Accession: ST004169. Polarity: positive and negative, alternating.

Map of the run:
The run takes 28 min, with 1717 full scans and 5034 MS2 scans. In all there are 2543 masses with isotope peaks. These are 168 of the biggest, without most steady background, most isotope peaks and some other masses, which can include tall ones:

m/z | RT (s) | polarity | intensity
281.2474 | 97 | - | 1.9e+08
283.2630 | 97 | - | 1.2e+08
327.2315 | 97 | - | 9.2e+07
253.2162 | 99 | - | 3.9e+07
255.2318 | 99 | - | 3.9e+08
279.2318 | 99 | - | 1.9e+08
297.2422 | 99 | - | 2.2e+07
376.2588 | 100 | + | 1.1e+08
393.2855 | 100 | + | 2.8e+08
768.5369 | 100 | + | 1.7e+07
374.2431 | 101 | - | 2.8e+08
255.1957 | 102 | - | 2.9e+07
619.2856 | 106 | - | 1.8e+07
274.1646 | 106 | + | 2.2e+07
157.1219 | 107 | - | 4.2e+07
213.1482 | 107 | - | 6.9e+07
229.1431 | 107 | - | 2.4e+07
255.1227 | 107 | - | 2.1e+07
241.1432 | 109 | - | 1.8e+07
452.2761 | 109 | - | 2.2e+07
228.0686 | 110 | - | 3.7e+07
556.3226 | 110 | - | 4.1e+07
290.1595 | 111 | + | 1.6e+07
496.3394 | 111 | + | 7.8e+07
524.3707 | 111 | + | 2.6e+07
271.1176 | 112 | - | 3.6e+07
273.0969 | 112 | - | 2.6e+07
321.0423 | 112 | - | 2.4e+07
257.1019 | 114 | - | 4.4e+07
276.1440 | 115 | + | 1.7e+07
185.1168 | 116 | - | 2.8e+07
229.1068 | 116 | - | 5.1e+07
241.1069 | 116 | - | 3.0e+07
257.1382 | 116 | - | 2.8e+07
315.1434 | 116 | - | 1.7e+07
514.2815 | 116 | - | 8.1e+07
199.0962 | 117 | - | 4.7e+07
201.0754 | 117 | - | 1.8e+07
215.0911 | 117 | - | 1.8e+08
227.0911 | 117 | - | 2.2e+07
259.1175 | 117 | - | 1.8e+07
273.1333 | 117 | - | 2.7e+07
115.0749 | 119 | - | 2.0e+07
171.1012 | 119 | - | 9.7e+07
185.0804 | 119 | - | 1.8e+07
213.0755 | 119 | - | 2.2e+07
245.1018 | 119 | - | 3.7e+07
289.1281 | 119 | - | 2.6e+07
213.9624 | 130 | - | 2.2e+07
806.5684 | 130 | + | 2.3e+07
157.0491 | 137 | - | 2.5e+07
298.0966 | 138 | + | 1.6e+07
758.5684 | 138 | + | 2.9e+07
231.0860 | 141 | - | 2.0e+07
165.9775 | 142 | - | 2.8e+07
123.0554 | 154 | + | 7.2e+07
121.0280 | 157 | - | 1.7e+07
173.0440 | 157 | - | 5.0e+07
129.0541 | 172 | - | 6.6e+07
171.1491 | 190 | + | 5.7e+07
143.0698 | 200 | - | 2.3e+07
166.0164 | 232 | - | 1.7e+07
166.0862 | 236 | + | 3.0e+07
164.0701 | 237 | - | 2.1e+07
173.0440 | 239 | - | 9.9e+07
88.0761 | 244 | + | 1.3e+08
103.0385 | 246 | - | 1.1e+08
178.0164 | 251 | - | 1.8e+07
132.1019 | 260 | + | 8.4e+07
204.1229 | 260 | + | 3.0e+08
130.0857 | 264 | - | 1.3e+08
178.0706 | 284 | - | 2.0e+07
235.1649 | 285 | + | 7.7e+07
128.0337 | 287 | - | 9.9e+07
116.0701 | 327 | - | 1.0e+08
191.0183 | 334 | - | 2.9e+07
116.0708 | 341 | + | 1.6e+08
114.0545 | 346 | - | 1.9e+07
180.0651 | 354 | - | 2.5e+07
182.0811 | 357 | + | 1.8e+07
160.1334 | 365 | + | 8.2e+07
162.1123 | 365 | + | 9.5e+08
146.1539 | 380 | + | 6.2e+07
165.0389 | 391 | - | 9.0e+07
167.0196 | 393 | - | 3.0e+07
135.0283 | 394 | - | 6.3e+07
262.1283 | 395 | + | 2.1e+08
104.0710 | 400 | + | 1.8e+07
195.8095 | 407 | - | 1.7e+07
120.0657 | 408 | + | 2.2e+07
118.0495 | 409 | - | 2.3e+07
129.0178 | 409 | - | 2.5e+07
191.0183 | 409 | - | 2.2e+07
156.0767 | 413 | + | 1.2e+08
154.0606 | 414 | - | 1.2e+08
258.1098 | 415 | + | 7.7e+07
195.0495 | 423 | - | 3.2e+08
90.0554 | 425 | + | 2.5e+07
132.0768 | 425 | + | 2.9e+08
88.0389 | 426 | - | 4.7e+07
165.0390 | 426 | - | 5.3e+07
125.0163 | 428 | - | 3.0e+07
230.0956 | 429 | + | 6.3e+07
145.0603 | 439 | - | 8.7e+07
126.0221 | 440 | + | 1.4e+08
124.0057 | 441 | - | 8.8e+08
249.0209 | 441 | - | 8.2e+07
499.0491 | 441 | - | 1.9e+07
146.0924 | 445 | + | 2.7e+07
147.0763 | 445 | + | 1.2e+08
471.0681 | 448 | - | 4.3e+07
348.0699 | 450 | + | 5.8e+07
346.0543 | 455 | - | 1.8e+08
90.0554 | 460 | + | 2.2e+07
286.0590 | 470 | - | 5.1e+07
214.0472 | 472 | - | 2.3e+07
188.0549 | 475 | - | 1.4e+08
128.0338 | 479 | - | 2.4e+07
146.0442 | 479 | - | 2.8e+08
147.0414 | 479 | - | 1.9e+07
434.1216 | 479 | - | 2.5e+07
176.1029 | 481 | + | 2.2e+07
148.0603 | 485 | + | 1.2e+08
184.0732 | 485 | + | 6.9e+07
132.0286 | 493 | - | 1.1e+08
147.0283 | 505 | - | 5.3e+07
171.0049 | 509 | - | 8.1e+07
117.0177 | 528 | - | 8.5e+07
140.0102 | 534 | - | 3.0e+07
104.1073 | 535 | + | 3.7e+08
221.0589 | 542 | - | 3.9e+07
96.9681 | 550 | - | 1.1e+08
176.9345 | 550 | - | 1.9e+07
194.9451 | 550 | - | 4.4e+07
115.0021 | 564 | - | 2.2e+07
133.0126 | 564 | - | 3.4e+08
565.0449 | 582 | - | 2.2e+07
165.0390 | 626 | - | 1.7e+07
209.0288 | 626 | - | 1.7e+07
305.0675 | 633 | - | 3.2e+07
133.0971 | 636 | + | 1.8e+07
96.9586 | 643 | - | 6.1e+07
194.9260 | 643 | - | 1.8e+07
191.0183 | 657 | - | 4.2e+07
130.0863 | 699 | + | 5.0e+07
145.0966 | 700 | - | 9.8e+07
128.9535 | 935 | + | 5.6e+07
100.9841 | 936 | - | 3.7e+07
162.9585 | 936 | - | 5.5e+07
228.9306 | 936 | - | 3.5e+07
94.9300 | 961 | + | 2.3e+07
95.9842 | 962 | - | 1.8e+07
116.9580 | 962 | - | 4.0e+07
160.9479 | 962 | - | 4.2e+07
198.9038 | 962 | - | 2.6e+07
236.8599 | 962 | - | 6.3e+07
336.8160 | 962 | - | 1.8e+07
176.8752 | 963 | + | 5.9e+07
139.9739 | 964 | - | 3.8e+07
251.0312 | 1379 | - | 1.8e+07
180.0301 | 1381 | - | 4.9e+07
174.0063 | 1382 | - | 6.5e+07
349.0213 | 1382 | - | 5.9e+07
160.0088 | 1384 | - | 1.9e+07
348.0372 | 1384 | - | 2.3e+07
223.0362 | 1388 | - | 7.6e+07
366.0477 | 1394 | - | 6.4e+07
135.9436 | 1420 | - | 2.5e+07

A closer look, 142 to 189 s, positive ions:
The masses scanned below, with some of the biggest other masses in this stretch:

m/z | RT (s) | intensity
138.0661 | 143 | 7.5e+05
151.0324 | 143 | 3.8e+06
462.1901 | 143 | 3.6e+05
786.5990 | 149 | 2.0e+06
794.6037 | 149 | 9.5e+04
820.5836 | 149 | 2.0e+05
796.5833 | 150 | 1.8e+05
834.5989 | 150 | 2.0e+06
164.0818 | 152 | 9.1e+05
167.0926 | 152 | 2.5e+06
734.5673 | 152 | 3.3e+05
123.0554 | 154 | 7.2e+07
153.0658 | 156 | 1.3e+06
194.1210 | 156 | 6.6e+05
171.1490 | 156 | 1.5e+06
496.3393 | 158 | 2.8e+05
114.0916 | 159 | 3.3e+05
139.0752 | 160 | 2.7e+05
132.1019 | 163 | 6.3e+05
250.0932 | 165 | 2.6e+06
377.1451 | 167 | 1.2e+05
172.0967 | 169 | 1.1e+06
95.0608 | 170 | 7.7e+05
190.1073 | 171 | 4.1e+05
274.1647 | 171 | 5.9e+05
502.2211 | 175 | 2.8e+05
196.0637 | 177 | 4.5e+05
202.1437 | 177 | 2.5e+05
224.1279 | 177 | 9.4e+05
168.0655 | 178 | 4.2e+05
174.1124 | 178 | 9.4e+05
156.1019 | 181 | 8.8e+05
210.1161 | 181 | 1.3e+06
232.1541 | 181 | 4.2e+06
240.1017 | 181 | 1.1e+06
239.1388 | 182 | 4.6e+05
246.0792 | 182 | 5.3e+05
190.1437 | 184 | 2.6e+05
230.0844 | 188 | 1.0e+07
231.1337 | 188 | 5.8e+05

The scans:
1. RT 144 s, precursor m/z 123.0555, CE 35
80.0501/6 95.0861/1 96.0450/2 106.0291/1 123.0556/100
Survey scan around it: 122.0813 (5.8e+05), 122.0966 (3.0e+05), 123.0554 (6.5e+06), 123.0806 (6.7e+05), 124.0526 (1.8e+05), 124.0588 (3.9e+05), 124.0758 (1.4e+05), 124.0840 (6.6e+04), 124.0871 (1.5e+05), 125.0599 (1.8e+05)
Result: [M+H]+ of C6H6N2O; probably Nicotinamide, NC(=O)c1cccnc1 or a near isomer. Class: Pyridines and derivatives.
Peak assignments: m/z 123.0556 precursor; m/z 106.0291 C6H4NO+ loss of NH3; m/z 96.0450 C5H6NO+ loss of HCN; m/z 80.0501 C5H6N+ loss of HNCO
Possible structures for C6H6N2O [M+H]+ (probability): Nicotinamide, NC(=O)c1cccnc1 0.43; something else 0.57

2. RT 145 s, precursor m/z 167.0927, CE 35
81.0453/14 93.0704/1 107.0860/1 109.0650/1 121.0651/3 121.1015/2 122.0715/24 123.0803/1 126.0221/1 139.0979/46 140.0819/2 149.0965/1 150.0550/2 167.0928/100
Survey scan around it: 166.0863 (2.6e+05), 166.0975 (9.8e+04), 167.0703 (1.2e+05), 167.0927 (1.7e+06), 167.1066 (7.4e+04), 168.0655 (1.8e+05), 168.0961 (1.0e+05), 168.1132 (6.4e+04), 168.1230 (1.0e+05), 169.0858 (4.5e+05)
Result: Tentatively 4-amino-5-formamidomethyl-2-methylpyrimidine, Cc1ncc(CNC=O)c(N)n1 (C7H10N4O, [M+H]+).
Peak assignments: m/z 167.0928 precursor; m/z 140.0819 C6H10N3O+ loss of HCN; m/z 139.0979 C6H11N4+ loss of CO; m/z 122.0715 C6H8N3+ loss of CH3NO; m/z 81.0453 C4H5N2+ loss of C3H6N2O
Possible structures for C7H10N4O [M+H]+ (probability): 4-amino-5-formamidomethyl-2-methylpyrimidine, Cc1ncc(CNC=O)c(N)n1 0.64; something else 0.36

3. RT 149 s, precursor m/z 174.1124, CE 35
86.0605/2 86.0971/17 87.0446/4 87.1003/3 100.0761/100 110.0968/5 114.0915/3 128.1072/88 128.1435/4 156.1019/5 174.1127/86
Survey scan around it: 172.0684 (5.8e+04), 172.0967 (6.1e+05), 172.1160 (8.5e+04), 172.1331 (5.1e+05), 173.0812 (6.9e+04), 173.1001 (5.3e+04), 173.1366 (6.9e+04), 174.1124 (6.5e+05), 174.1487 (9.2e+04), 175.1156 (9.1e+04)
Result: Ion C8H16NO3+, likely [M+H]+ of C8H15NO3; structure open.
Peak assignments: m/z 174.1127 precursor; m/z 156.1019 C8H14NO2+ loss of H2O; m/z 128.1072 C7H14NO+ loss of CH2O2; m/z 110.0968 C7H12N+ loss of CH2O2 + H2O; m/z 100.0761 C5H10NO+ loss of C3H6O2; m/z 86.0971 C5H12N+ loss of C3H4O3

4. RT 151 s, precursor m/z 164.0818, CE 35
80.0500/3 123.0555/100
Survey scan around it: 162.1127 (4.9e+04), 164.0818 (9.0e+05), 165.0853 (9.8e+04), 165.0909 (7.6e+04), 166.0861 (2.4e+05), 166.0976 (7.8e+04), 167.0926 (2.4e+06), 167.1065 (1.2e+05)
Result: The ion is C8H10N3O+.
Peak assignments: m/z 123.0555 C6H7N2O+ loss of C2H3N

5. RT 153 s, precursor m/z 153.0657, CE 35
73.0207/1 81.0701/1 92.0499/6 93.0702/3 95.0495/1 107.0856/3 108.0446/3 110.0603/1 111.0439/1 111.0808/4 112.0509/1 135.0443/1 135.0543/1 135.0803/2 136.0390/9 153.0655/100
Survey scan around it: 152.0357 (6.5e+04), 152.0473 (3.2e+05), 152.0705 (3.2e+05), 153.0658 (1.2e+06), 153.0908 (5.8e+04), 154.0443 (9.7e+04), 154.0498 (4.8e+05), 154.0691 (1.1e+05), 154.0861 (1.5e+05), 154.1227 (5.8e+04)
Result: Ion C7H9N2O2+, likely [M+H]+ of C7H8N2O2; structure open.
Peak assignments: m/z 153.0655 precursor; m/z 136.0390 C7H6NO2+ loss of NH3; m/z 135.0543 C7H7N2O+ loss of H2O; m/z 111.0439 C6H7O2+ loss of CH2N2; m/z 110.0603 C6H8NO+ loss of HNCO; m/z 108.0446 C6H6NO+ loss of CH3NO; m/z 95.0495 C6H7O+ loss of CH2N2O; m/z 92.0499 C6H6N+ loss of CH3NO2; m/z 81.0701 C6H9+ loss of CN2O2
Possible structures for C7H8N2O2 [M+H]+ (probability): N1-Methyl-4-pyridone-3-carboxamide, Cn1ccc(=O)c(C(N)=O)c1 0.43; 5-methyl-4-oxo-3H-pyridine-3-carboxamide, CC1=CN=CC(C(N)=O)C1=O 0.09; 3-Amino-4-hydroxybenzamide, NC(=O)c1ccc(O)c(N)c1 0.04; 6-methyl-4-oxo-1H-pyridine-3-carboxamide, Cc1cc(=O)c(C(N)=O)c[nH]1 0.03; 5-amino-2-hydroxybenzamide, NC(=O)c1cc(N)ccc1O 0.03; something else 0.38

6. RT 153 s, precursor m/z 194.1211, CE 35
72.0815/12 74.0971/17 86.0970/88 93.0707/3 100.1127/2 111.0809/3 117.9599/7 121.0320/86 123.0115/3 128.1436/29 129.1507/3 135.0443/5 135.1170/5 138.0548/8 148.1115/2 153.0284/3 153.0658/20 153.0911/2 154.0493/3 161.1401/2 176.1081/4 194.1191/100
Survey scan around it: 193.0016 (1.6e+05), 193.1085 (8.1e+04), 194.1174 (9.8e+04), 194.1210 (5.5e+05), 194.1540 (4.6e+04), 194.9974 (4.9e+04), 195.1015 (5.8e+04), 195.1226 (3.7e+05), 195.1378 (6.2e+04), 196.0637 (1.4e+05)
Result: Fragments with one fitting formula: 128.1436 C8H18N+, 86.0970 C5H12N+, 74.0971 C4H12N+, 72.0815 C4H10N+. Possible markers: 86.0970 (leucine or isoleucine immonium).

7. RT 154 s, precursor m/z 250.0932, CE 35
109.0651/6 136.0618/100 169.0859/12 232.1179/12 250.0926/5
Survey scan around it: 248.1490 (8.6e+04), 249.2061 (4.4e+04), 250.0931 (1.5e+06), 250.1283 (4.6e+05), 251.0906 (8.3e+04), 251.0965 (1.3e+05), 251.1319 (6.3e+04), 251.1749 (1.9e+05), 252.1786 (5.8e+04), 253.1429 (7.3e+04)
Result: Ranked ion formulas (unconfirmed): C9H16NO7+, score 0.28.

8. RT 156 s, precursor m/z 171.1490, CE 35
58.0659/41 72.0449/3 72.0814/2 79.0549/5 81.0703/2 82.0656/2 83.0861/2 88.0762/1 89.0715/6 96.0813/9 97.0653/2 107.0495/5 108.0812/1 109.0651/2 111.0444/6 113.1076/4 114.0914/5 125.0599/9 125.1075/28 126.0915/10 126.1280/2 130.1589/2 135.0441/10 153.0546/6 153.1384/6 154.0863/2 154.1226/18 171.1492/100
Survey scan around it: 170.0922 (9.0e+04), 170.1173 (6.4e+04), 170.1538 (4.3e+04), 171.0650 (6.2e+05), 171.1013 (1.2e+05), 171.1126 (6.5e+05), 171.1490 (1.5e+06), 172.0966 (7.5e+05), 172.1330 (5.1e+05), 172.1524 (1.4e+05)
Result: Ion C9H19N2O+, likely [M+H]+ of C9H18N2O; structure open.
Peak assignments: m/z 171.1492 precursor; m/z 154.1226 C9H16NO+ loss of NH3; m/z 153.1384 C9H17N2+ loss of H2O; m/z 126.0915 C7H12NO+ loss of C2H7N; m/z 125.1075 C7H13N2+ loss of C2H6O; m/z 114.0914 C6H12NO+ loss of C3H7N; m/z 113.1076 C6H13N2+ loss of C3H6O; m/z 97.0653 C6H9O+ loss of C3H10N2; m/z 96.0813 C6H10N+ loss of C3H9NO; m/z 89.0715 C3H9N2O+ loss of C6H10; m/z 83.0861 C6H11+ loss of C3H8N2O; m/z 82.0656 C5H8N+ loss of C4H11NO; m/z 81.0703 C6H9+ loss of C3H10N2O; m/z 79.0549 C6H7+; m/z 72.0814 C4H10N+ loss of C5H9NO; m/z 72.0449 C3H6NO+ loss of C6H13N; m/z 58.0659 C3H8N+ loss of C6H11NO

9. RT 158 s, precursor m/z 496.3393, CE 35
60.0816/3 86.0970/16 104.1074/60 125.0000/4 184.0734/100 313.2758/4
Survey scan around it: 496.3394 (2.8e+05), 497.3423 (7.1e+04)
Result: Fragments are those of a lysophosphatidylcholine. Mass fits LPC 16:0, C24H50NO7P, as [M+H]+.
Peak assignments: m/z 313.2758 C19H37O3+ loss of C5H14NO4P; m/z 184.0734 C5H15NO4P+; m/z 104.1074 C5H14NO+; m/z 86.0970 C5H12N+

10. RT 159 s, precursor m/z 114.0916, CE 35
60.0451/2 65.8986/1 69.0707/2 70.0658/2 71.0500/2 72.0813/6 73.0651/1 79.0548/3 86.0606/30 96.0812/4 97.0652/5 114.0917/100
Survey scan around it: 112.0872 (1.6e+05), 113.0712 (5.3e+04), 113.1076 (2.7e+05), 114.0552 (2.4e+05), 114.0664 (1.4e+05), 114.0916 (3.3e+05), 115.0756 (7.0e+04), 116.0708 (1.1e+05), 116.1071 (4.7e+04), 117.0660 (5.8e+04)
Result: Ion C6H12NO+, likely [M+H]+ of C6H11NO; structure open. The spectrum may be mixed.
Peak assignments: m/z 114.0917 precursor; m/z 97.0652 C6H9O+ loss of NH3; m/z 96.0812 C6H10N+ loss of H2O; m/z 86.0606 C4H8NO+ loss of C2H4; m/z 79.0548 C6H7+ loss of H2O + NH3; m/z 72.0813 C4H10N+ loss of C2H2O; m/z 71.0500 C4H7O+ loss of C2H5N; m/z 70.0658 C4H8N+ loss of C2H4O; m/z 69.0707 C5H9+ loss of CH3NO; m/z 60.0451 C2H6NO+ loss of C4H6
Possible structures (probability): Caprolactam, OC1=NCCCCC1 as [M+H]+ 0.05; Aminocaproic acid, NCCCCCC(=O)O as [M+H-H2O]+ 0.05; 2-aminocyclohexen-1-ol, NC1=C(O)CCCC1 as [M+H]+ 0.04; something else 0.86

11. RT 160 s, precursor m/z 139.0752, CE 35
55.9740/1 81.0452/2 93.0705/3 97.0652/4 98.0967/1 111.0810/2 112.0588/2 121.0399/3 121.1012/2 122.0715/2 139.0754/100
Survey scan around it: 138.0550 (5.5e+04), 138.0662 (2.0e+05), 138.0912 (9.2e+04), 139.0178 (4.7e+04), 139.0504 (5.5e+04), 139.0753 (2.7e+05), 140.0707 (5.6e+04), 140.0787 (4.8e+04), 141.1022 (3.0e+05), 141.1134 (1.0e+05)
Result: Ion C8H11O2+, likely [M+H]+ of C8H10O2; structure open.
Peak assignments: m/z 139.0754 precursor; m/z 111.0810 C7H11O+ loss of CO; m/z 97.0652 C6H9O+ loss of C2H2O; m/z 93.0705 C7H9+ loss of CH2O2
Possible structures for C8H10O2 [M+H]+ (probability): 3-Acetyl-2,5-dimethylfuran, CC(=O)c1cc(C)oc1C 0.31; 2-ethyl-4-oxocyclopent-2-ene-1-carbaldehyde, CCC1=CC(=O)CC1C=O 0.04; 4-acetyl-3-methylcyclopent-2-en-1-one, CC(=O)C1CC(=O)C=C1C 0.03; something else 0.62

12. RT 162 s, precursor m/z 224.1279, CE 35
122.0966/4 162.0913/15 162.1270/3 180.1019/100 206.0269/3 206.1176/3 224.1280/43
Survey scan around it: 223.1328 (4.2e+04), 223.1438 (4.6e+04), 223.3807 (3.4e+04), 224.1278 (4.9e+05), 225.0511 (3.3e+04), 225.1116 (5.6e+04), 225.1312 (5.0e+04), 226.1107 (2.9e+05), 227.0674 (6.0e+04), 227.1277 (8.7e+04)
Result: Tentative composition C12H18NO3+.
Peak assignments: m/z 224.1280 precursor; m/z 180.1019 C10H14NO2+ loss of C2H4O; m/z 162.0913 C10H12NO+ loss of C2H6O2

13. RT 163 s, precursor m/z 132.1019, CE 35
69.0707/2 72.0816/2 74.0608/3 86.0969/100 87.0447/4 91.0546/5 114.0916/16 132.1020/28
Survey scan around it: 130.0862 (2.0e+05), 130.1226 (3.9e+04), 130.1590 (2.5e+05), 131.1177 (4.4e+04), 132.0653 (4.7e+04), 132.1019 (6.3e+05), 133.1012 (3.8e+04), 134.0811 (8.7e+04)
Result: Ion C6H14NO2+, likely [M+H]+ of C6H13NO2; structure open.
Peak assignments: m/z 132.1020 precursor; m/z 114.0916 C6H12NO+ loss of H2O; m/z 87.0447 C4H7O2+ loss of C2H7N; m/z 86.0969 C5H12N+ loss of CH2O2
Possible structures for C6H13NO2 [M+H]+ (probability): 2-(propylamino)propanoic acid, CCCNC(C)C(=O)O 0.05; Leucine, CC(C)CC(N)C(=O)O 0.05; something else 0.90

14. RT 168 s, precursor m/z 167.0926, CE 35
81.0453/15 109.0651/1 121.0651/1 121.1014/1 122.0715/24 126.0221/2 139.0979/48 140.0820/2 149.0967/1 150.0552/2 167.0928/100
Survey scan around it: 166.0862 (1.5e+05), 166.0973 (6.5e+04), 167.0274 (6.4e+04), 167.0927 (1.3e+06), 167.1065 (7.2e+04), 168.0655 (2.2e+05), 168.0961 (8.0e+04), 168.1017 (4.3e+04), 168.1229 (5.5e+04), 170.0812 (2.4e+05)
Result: Tentatively 4-amino-5-formamidomethyl-2-methylpyrimidine, Cc1ncc(CNC=O)c(N)n1 (C7H10N4O, [M+H]+).
Peak assignments: m/z 167.0928 precursor; m/z 140.0820 C6H10N3O+ loss of HCN; m/z 139.0979 C6H11N4+ loss of CO; m/z 122.0715 C6H8N3+ loss of CH3NO; m/z 81.0453 C4H5N2+ loss of C3H6N2O
Possible structures for C7H10N4O [M+H]+ (probability): 4-amino-5-formamidomethyl-2-methylpyrimidine, Cc1ncc(CNC=O)c(N)n1 0.65; something else 0.35

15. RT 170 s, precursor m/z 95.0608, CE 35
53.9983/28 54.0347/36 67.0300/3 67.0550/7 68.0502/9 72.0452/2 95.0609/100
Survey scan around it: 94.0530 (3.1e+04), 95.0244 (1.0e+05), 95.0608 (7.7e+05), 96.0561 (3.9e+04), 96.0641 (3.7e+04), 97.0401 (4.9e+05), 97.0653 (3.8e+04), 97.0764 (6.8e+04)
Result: The ion is C5H7N2+.
Peak assignments: m/z 95.0609 precursor; m/z 68.0502 C4H6N+ loss of HCN; m/z 67.0300 C3H3N2+ loss of C2H4; m/z 54.0347 C3H4N+ loss of C2H3N

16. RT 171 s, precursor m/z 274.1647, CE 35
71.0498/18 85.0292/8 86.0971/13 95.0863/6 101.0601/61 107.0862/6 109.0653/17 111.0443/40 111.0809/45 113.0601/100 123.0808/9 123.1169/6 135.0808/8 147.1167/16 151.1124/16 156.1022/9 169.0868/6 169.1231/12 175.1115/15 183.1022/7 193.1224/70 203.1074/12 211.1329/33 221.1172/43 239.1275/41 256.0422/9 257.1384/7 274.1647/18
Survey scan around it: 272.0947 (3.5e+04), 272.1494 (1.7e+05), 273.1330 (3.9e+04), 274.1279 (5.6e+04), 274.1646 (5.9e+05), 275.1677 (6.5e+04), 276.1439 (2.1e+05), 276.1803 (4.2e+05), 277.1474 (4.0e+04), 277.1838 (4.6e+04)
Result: Ion C13H24NO5+, likely [M+NH4]+ of C13H20O5; structure open.
Peak assignments: m/z 274.1647 precursor; m/z 257.1384 C13H21O5+ loss of NH3; m/z 239.1275 C13H19O4+ loss of H2O + NH3; m/z 221.1172 C13H17O3+ loss of 2 H2O + NH3; m/z 211.1329 C12H19O3+ loss of CH5NO2; m/z 203.1074 C13H15O2+; m/z 193.1224 C12H17O2+; m/z 183.1022 C10H15O3+ loss of C3H9NO2; m/z 175.1115 C12H15O+; m/z 169.1231 C10H17O2+ loss of C3H7NO3; m/z 169.0868 C9H13O3+ loss of C4H11NO2; m/z 156.1022 C8H14NO2+ loss of C5H10O3; m/z 151.1124 C10H15O+ loss of C3H9NO4; m/z 147.1167 C11H15+; m/z 135.0808 C9H11O+; m/z 123.1169 C9H15+ loss of C4H9NO5; m/z 123.0808 C8H11O+ loss of C5H13NO4; m/z 113.0601 C6H9O2+ loss of C7H15NO3; m/z 111.0809 C7H11O+ loss of C6H13NO4; m/z 111.0443 C6H7O2+ loss of C7H17NO3; m/z 109.0653 C7H9O+ loss of C6H15NO4; m/z 107.0862 C8H11+ loss of C5H13NO5; m/z 101.0601 C5H9O2+ loss of C8H15NO3; m/z 95.0863 C7H11+ loss of C6H13NO5; m/z 85.0292 C4H5O2+ loss of C9H19NO3; m/z 71.0498 C4H7O+
Possible structures for C13H20O5 [M+NH4]+ (probability): CC1CC(C)(C2OC(=O)C(C)C(O)C2C)OC1=O 0.20; CC(=O)C1(C)CC2(O)CC(C)(C(C)=O)OC2(C)O1 0.08; something else 0.72

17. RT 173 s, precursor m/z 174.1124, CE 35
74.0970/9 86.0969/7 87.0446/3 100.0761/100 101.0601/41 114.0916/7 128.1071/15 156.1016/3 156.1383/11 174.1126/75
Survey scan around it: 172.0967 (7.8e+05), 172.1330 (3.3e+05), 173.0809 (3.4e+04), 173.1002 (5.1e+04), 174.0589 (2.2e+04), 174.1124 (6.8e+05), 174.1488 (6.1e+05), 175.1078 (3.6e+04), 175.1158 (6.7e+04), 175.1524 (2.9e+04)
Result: Ion C8H16NO3+, likely [M+H]+ of C8H15NO3; structure open.
Peak assignments: m/z 174.1126 precursor; m/z 128.1071 C7H14NO+ loss of CH2O2; m/z 114.0916 C6H12NO+ loss of C2H4O2; m/z 101.0601 C5H9O2+ loss of C3H7NO; m/z 100.0761 C5H10NO+ loss of C3H6O2; m/z 86.0969 C5H12N+ loss of C3H4O3; m/z 74.0970 C4H12N+ loss of C4H4O3

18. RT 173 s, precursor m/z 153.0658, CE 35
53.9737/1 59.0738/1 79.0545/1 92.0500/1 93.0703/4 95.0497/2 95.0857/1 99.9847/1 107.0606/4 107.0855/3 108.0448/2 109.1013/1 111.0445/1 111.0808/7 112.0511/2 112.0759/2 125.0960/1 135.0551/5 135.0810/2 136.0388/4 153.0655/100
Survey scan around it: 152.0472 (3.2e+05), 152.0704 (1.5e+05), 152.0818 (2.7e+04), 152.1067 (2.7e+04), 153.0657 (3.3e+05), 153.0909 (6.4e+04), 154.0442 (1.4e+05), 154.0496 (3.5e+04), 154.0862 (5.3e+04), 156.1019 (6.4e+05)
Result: Tentative composition C7H9N2O2+.

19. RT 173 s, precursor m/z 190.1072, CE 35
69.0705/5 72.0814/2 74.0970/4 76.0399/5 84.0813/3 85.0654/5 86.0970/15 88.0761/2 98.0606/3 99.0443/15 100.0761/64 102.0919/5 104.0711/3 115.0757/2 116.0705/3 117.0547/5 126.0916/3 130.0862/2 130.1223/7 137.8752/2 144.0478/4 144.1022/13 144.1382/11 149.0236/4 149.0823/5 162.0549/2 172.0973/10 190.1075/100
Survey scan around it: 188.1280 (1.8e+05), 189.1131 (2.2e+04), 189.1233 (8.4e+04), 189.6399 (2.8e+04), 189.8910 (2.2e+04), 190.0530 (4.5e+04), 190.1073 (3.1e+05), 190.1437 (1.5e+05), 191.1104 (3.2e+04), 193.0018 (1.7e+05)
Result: The ion is C8H16NO4+.
Peak assignments: m/z 190.1075 precursor; m/z 172.0973 C8H14NO3+ loss of H2O; m/z 149.0823 C6H13O4+ loss of C2H3N; m/z 144.1022 C7H14NO2+ loss of CH2O2; m/z 126.0916 C7H12NO+ loss of CH2O2 + H2O; m/z 117.0547 C5H9O3+ loss of C3H7NO; m/z 116.0705 C5H10NO2+ loss of C3H6O2; m/z 104.0711 C4H10NO2+ loss of C4H6O2; m/z 102.0919 C5H12NO+ loss of C3H4O3; m/z 100.0761 C5H10NO+ loss of C3H6O3; m/z 99.0443 C5H7O2+ loss of C3H9NO2; m/z 98.0606 C5H8NO+ loss of C3H8O3; m/z 86.0970 C5H12N+ loss of C3H4O4; m/z 85.0654 C5H9O+ loss of C3H7NO3; m/z 84.0813 C5H10N+ loss of C3H6O4; m/z 76.0399 C2H6NO2+ loss of C6H10O2; m/z 74.0970 C4H12N+ loss of C4H4O4; m/z 69.0705 C5H9+ loss of C3H7NO4

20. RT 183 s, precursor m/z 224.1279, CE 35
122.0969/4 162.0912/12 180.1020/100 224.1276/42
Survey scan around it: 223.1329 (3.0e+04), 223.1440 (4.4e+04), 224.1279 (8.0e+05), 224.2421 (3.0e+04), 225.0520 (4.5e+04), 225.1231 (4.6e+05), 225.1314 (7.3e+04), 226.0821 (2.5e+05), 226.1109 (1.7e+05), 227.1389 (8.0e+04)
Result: Tentative composition C12H18NO3+.
Peak assignments: m/z 224.1276 precursor; m/z 180.1020 C10H14NO2+ loss of C2H4O; m/z 162.0912 C10H12NO+ loss of C2H6O2

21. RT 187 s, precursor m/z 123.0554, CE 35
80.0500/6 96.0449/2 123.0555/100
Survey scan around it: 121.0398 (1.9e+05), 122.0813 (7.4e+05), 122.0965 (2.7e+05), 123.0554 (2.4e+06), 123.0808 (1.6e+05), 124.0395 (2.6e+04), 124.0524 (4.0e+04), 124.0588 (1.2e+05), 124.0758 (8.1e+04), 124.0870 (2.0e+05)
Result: Tentatively Nicotinamide, NC(=O)c1cccnc1 or a related isomer (C6H6N2O, [M+H]+). Class: Pyridines and derivatives.
Peak assignments: m/z 123.0555 precursor; m/z 96.0449 C5H6NO+ loss of HCN; m/z 80.0500 C5H6N+ loss of HNCO
Possible structures for C6H6N2O [M+H]+ (probability): Nicotinamide, NC(=O)c1cccnc1 0.44; Isonicotinamide, NC(=O)c1ccncc1 0.08; something else 0.48

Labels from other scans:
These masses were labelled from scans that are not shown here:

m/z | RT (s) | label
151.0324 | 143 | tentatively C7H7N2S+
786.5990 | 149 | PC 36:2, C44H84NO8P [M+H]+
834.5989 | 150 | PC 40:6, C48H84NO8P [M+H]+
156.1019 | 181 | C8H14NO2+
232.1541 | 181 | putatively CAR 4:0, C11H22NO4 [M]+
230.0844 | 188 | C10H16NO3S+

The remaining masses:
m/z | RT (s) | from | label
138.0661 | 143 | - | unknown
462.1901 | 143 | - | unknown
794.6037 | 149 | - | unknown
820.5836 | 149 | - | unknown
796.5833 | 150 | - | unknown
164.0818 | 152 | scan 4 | C8H10N3O+
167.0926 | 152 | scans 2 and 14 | tentatively 4-amino-5-formamidomethyl-2-methylpyrimidine, C7H10N4O [M+H]+
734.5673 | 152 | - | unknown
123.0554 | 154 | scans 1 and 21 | likely Nicotinamide or an isomer, C6H6N2O [M+H]+
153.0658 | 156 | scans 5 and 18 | probably C7H8N2O2 [M+H]+
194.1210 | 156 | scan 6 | unknown
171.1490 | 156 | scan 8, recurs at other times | probably C9H18N2O [M+H]+ (perhaps background, or a peak's tail)
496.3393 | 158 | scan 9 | LPC 16:0, C24H50NO7P [M+H]+
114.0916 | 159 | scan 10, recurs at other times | probably C6H11NO [M+H]+ (the spectrum may be mixed) (perhaps background, or a peak's tail)
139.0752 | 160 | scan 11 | probably C8H10O2 [M+H]+
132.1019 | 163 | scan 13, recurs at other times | probably C6H13NO2 [M+H]+ (perhaps background, or a peak's tail)
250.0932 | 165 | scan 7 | unknown
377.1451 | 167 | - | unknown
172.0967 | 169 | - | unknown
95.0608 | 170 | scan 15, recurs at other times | C5H7N2+ (perhaps background, or a peak's tail)
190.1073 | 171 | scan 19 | C8H16NO4+
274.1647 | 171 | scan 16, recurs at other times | probably C13H20O5 [M+NH4]+ (perhaps background, or a peak's tail)
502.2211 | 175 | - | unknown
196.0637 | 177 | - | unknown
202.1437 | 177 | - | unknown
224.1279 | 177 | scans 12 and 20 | tentatively C12H18NO3+
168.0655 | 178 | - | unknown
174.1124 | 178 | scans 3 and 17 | probably C8H15NO3 [M+H]+
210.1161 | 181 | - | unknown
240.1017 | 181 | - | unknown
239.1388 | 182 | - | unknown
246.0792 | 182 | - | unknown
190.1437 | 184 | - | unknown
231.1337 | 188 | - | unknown